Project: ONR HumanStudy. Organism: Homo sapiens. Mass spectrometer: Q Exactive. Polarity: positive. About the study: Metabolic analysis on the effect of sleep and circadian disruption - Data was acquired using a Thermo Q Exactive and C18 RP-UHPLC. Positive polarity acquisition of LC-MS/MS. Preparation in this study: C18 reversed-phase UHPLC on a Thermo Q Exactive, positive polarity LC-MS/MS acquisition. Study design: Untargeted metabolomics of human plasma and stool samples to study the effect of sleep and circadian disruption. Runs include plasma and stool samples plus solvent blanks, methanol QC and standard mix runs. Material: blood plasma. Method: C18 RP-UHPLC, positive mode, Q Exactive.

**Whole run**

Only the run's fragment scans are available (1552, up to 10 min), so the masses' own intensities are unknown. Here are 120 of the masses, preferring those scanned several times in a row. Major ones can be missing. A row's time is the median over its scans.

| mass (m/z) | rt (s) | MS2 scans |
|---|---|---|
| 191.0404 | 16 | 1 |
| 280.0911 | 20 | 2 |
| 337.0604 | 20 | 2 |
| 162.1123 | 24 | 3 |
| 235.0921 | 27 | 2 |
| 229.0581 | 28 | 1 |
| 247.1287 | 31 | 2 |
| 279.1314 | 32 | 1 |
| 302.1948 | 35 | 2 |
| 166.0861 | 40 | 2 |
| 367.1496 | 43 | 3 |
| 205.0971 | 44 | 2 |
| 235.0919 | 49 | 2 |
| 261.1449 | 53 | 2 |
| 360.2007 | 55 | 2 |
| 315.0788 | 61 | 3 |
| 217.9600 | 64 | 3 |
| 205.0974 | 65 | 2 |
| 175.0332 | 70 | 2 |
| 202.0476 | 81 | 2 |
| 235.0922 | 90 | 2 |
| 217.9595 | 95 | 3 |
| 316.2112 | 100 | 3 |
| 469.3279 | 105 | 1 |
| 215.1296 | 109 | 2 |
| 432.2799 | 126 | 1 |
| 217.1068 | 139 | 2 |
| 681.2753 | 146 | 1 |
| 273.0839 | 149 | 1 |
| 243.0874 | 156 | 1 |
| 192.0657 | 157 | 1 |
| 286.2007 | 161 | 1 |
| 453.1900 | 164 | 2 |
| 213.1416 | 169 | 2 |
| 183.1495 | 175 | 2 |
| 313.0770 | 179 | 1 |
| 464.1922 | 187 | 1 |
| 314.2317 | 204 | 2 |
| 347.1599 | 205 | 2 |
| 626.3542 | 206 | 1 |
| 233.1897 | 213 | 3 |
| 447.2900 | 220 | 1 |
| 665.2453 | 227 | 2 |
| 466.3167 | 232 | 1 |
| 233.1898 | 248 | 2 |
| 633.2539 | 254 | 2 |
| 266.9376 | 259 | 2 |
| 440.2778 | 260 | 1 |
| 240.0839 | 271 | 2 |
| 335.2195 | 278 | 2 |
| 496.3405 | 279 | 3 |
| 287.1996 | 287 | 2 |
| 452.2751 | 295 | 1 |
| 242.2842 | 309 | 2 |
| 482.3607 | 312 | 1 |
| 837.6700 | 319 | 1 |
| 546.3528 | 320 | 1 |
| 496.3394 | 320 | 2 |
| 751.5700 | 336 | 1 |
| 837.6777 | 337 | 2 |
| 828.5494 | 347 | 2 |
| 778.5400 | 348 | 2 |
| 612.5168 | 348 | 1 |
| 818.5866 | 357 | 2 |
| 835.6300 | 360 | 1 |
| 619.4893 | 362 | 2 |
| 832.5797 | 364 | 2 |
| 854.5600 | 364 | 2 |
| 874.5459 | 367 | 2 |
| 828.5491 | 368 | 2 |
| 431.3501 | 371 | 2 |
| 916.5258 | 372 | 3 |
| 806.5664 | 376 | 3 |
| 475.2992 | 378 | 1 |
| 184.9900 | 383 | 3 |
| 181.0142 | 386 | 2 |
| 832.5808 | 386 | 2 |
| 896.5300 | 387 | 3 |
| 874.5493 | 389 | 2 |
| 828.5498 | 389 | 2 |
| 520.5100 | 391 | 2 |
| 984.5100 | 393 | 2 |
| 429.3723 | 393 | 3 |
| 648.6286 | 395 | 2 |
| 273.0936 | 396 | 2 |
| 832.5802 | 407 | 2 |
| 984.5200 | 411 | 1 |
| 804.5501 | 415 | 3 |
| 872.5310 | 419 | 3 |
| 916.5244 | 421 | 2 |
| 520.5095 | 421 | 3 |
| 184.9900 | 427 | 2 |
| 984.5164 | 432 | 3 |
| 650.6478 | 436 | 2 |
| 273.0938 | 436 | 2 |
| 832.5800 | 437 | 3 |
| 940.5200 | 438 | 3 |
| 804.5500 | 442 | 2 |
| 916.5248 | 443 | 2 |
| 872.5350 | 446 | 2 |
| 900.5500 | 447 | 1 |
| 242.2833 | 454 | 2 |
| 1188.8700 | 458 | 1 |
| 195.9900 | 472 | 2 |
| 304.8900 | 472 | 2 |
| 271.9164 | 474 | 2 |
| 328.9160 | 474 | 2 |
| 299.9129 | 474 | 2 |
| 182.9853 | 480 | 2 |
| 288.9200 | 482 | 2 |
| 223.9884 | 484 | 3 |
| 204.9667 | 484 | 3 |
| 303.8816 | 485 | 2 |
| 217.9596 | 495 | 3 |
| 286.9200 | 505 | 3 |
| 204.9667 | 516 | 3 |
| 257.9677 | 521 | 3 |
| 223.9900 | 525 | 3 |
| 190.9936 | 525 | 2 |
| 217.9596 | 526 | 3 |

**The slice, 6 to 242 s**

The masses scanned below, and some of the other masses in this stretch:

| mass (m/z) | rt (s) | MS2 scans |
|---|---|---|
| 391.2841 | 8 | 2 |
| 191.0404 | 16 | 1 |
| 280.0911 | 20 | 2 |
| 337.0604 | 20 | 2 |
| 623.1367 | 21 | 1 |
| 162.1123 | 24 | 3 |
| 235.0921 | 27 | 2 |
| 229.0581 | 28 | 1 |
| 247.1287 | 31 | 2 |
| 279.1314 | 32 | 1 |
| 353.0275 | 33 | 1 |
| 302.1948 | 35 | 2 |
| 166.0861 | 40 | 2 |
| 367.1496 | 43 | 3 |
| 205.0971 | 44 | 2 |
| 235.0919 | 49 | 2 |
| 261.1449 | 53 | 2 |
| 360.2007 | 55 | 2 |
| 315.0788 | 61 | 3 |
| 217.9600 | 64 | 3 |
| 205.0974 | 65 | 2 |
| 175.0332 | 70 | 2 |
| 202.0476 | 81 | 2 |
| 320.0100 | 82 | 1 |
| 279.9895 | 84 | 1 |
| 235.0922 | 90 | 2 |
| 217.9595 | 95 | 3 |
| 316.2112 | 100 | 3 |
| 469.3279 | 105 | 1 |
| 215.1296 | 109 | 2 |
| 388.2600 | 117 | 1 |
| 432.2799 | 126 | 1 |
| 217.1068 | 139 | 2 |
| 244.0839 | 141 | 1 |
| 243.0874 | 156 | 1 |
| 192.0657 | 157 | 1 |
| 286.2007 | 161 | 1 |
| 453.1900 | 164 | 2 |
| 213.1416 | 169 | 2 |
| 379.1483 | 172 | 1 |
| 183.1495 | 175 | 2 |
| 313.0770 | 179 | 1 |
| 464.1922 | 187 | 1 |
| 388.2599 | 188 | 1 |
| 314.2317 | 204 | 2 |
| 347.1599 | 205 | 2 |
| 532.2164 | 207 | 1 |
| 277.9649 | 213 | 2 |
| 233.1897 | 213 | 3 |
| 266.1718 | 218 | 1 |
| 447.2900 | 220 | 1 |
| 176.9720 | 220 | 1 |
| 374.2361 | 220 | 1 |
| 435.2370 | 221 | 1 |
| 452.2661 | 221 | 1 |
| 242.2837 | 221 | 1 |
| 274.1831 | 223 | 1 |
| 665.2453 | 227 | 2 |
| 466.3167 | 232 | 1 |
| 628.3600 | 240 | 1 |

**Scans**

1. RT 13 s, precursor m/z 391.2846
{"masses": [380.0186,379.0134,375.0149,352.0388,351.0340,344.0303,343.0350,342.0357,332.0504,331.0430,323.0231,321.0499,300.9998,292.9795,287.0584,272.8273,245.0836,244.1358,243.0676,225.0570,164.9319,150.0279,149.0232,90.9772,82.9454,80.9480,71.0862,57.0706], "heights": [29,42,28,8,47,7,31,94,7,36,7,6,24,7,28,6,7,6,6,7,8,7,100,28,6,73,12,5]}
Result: Likely formula C24H38O4 ([M+H]+, ion C24H39O4+).

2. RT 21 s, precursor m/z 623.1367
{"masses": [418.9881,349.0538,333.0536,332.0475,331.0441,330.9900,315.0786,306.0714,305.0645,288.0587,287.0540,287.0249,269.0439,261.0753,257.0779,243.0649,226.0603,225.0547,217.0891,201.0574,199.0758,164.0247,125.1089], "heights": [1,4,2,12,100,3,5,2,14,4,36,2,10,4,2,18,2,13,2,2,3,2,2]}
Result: Candidate ion formulas, none certain: C29H28NaO14+ 0.22.

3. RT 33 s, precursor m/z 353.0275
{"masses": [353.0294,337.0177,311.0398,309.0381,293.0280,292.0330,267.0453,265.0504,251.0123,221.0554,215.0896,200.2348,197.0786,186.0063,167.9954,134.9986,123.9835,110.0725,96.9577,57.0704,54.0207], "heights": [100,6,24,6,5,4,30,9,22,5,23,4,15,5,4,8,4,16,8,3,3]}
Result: Neutral losses: CO2 to 309.0381. By mass alone: 57.0704 C4H9+.

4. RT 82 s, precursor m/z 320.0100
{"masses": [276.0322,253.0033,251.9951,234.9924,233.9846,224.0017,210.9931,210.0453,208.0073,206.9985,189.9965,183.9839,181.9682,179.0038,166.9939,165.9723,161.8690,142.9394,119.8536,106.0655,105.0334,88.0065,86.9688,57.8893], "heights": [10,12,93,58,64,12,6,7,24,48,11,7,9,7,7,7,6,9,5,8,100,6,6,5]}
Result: By mass alone: 106.0655 C7H8N+. Candidate ion formulas, none certain: C10H11ClN3O5S+ 0.26.

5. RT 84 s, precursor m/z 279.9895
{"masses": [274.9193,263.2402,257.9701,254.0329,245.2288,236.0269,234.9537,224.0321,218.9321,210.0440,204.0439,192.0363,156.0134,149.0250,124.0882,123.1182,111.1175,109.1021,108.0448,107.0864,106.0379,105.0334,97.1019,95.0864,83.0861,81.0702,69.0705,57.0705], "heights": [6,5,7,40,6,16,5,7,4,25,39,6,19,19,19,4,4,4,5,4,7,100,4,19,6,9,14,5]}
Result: By mass alone: 69.0705 C5H9+.

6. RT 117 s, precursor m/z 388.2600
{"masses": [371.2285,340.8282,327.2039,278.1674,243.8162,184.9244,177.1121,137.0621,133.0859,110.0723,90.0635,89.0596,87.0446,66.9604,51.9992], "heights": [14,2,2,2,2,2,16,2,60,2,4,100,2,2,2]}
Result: By mass alone: 89.0596 C4H9O2+. Candidate ion formulas, none certain: C20H39NO4P+ 0.24.

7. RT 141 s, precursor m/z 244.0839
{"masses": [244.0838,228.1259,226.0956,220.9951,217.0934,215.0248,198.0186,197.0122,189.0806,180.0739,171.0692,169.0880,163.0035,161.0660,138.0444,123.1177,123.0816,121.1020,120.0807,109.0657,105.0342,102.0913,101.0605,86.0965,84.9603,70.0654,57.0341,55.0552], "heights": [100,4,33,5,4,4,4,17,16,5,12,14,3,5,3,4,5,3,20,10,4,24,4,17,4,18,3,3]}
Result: By mass alone: 120.0807 C8H10N+, 109.0657 C7H9O+, 101.0605 C5H9O2+, 86.0965 C5H12N+, 70.0654 C4H8N+, 57.0341 C3H5O+, 55.0552 C4H7+.

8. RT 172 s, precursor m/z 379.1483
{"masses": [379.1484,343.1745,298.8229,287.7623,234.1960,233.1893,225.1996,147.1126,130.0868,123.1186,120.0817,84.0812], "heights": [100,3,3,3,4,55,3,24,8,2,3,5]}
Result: By mass alone: 147.1126 C6H15N2O2+, 130.0868 C6H12NO2+, 120.0817 C8H10N+, 84.0812 C5H10N+.

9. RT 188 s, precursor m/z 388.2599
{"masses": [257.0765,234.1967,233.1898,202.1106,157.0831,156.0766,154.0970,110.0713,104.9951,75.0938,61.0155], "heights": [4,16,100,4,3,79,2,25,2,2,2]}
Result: Best ion formula, uncertain: C22H34N3O3+. (p = 0.64).
Possible structures for C22H33N3O3 [M+H]+ (probability):
- 12% CC(NC(Cc1cnc[nH]1)C(=O)O)c1cc(C(C)(C)C)c(O)c(C(C)(C)C)c1 (in silico)
- 88% none of these
Peak assignments:
- 110.0713 C5H8N3+
- 156.0766 C6H10N3O2+
- 233.1898 C16H25O+
- 234.1967 C14H24N3+

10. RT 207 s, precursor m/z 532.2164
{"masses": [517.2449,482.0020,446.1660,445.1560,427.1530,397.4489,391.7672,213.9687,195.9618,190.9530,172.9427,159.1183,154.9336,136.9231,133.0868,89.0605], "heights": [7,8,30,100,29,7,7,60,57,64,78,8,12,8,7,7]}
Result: By mass alone: 133.0868 C6H13O3+, 89.0605 C4H9O2+.

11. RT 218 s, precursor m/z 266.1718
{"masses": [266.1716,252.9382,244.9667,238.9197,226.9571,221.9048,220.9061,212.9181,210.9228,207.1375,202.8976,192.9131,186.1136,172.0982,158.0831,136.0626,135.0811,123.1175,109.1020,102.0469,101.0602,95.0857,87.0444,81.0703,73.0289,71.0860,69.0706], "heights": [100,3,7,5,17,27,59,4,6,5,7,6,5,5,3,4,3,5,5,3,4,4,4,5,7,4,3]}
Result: Ion formula C13H25NNaO3+; adduct and structure open. This ion alone may not settle the call.

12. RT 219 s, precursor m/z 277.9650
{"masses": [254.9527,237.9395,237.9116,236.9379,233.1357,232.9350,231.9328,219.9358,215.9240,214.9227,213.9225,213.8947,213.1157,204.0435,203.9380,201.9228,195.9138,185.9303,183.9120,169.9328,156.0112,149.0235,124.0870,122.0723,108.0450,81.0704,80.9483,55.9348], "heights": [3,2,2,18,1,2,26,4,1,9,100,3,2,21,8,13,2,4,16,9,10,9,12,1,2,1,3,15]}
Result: Reads as inorganic or metal-containing ion. (p = 0.80)

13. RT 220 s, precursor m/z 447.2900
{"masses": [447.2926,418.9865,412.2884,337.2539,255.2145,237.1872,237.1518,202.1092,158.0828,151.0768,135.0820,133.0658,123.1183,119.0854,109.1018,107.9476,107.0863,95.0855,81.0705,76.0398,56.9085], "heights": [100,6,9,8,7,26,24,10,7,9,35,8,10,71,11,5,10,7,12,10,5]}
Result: Best ion formula, uncertain: C21H44NaO8+. This ion alone may not settle the call.

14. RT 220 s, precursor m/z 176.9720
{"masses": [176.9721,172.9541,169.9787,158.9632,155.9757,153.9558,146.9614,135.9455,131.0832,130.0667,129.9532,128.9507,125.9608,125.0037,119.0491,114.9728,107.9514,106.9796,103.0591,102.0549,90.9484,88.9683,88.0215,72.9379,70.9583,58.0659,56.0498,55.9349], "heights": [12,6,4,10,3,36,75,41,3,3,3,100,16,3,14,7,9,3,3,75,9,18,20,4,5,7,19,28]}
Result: Reads as inorganic or metal-containing ion. (p = 0.80)

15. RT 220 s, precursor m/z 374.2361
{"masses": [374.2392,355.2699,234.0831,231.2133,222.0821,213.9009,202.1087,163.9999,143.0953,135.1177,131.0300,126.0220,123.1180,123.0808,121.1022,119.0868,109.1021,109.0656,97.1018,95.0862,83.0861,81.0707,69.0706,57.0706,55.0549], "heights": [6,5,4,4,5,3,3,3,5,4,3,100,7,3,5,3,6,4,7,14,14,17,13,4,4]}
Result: Best ion formula, uncertain: C15H36NO9+. The call may need more than this one scan. Much of the strong signal is not assigned to this ion.

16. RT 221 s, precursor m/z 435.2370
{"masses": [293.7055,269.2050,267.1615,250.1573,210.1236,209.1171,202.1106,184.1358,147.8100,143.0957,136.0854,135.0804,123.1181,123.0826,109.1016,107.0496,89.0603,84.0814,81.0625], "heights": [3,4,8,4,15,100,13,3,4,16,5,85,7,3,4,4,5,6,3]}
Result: Tentatively CC(O)COCC(O)COc1ccc(C(C)(C)c2ccc(OCC(O)CO)cc2)cc1 or a related isomer (C24H34O7, [M+H]+). (p = 0.52). Likely class: Benzene and substituted derivatives.
Possible structures for C24H34O7 [M+H]+ (probability):
- 26% CC(O)COCC(O)COc1ccc(C(C)(C)c2ccc(OCC(O)CO)cc2)cc1
- 7% CC(C)(c1ccc(OCCOCCOCCO)cc1)c1ccc(OCC(O)CO)cc1 (in silico)
- 67% none of these
Peak assignments:
- 107.0496 C7H7O+
- 109.1016 C8H13+
- 135.0804 C9H11O+
- 209.1171 C12H17O3+
- 210.1236 C12H18O3+•

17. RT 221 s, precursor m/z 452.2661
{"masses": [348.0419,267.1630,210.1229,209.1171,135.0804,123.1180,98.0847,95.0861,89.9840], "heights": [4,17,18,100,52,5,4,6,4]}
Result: Appears at about the same time as scan 16, and the two masses fit one molecule, C24H34O7, as [M+H]+ there and [M+NH4]+ here. Tentatively CC(O)COCC(O)COc1ccc(C(C)(C)c2ccc(OCC(O)CO)cc2)cc1 or a related isomer (C24H34O7, [M+NH4]+). (p = 0.51). Likely class: Benzene and substituted derivatives.
Possible structures for C24H34O7 [M+NH4]+ (probability):
- 22% CC(O)COCC(O)COc1ccc(C(C)(C)c2ccc(OCC(O)CO)cc2)cc1
- 7% CC(C)(c1ccc(OCC(O)CO)cc1)c1ccc(OCC(O)COCCCO)cc1 (in silico)
- 71% none of these
Peak assignments:
- 95.0861 C7H11+
- 135.0804 C9H11O+
- 209.1171 C12H17O3+

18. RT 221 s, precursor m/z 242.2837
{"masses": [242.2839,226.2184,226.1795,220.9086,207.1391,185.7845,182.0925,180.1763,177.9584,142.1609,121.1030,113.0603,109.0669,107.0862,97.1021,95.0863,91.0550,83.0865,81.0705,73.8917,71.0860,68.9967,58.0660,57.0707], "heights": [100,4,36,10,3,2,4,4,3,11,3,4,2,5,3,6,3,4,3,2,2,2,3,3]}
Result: Best ion formula, uncertain: C16H36N+. This scan alone may not settle the call.

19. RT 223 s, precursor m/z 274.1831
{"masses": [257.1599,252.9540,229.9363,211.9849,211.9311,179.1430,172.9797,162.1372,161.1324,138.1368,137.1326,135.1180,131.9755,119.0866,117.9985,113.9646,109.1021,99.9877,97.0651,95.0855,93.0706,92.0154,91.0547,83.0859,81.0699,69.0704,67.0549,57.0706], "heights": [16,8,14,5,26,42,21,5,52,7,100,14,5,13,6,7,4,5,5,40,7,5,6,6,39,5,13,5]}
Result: Best ion formula, uncertain: C14H28NO2S+. (p = 0.65).
Peak assignments:
- 57.0706 C4H9+
- 67.0549 C5H7+
- 69.0704 C5H9+
- 81.0699 C6H9+
- 83.0859 C6H11+
- 91.0547 C7H7+
- 92.0154 C2H6NOS+
- 93.0706 C7H9+
- 95.0855 C7H11+
- 97.0651 C6H9O+
- 109.1021 C8H13+
- 137.1326 C10H17+
- 161.1324 C12H17+
- 179.1430 C12H19O+

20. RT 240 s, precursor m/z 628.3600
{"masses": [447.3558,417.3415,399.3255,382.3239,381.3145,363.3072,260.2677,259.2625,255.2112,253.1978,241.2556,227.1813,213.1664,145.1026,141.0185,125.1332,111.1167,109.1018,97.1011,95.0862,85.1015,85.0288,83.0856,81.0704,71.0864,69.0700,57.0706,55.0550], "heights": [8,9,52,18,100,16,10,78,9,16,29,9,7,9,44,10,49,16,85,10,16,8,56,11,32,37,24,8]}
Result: Best ion formula, uncertain: C32H52NO11+. The selected precursor is its M+2 isotope peak. (p = 0.62)

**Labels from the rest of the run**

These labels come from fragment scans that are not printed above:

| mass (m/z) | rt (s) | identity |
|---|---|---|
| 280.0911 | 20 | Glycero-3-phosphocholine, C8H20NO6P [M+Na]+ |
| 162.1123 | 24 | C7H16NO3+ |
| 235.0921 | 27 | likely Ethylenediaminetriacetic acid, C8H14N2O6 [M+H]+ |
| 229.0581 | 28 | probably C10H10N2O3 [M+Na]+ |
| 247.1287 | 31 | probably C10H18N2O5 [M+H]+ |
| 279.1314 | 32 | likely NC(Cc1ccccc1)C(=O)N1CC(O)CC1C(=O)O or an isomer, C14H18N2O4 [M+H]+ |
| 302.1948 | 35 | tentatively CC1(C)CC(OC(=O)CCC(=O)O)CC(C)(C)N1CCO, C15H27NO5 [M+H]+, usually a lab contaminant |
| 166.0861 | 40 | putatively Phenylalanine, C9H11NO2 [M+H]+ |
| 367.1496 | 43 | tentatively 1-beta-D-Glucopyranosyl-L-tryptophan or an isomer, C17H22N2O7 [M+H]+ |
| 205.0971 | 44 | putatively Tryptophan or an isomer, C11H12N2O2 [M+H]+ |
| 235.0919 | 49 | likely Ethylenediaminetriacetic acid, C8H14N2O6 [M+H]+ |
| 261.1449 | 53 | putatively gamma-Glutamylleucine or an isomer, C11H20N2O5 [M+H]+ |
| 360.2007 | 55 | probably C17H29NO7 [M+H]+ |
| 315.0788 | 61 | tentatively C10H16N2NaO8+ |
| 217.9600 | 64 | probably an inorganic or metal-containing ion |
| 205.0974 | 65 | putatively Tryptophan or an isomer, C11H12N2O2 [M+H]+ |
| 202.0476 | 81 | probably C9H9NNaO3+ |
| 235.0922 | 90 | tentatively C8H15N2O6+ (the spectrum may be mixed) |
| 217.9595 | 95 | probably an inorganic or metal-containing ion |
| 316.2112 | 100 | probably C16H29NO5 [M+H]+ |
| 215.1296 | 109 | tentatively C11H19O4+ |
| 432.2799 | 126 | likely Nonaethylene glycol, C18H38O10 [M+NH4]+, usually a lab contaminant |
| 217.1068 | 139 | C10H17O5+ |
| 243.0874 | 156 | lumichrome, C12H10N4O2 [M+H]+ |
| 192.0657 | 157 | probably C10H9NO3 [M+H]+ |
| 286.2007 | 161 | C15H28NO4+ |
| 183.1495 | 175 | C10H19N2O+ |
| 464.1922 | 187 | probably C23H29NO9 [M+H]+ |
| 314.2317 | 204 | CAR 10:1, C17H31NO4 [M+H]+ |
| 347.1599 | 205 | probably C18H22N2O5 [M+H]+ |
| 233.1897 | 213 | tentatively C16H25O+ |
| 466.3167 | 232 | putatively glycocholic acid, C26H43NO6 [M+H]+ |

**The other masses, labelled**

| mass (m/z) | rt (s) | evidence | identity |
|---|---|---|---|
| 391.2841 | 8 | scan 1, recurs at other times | probably C24H38O4 [M+H]+ (perhaps background, or a peak's tail) |
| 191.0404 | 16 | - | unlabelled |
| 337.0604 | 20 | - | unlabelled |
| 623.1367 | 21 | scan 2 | unlabelled |
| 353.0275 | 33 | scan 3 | unlabelled |
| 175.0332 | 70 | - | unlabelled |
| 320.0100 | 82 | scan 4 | unlabelled |
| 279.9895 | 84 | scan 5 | unlabelled |
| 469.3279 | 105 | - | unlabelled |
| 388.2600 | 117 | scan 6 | unlabelled |
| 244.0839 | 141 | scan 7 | unlabelled |
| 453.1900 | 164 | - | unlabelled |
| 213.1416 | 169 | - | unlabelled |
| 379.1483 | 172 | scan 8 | unlabelled |
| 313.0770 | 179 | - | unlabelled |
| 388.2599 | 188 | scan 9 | tentatively C22H34N3O3+ |
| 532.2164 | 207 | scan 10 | unlabelled |
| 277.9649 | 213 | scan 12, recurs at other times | probably an inorganic or metal-containing ion (perhaps background, or a peak's tail) |
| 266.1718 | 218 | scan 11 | probably C13H25NNaO3+ |
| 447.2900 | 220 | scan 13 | tentatively C21H44NaO8+ |
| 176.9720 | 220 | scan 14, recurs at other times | probably an inorganic or metal-containing ion (perhaps background, or a peak's tail) |
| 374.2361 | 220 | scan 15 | tentatively C15H36NO9+ (the spectrum may be mixed) |
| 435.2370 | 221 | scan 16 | tentatively CC(O)COCC(O)COc1ccc(C(C)(C)c2ccc(OCC(O)CO)cc2)cc1 or an isomer, C24H34O7 [M+H]+, usually a lab contaminant |
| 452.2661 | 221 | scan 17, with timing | probably [M+NH4]+ of the molecule that gives 435.2370 (C24H34O7), usually a lab contaminant |
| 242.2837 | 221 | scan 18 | tentatively C16H36N+ |
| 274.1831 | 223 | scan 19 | tentatively C14H28NO2S+ |
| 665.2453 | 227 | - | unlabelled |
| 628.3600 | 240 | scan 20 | perhaps an isotope peak of C32H52NO11+ |

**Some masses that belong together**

- At 221 s, 2 masses probably come from one molecule, tentatively CC(O)COCC(O)COc1ccc(C(C)(C)c2ccc(OCC(O)CO)cc2)cc1 or an isomer (C24H34O7), usually a lab contaminant: 435.2370 [M+H]+ and 452.2661 [M+NH4]+.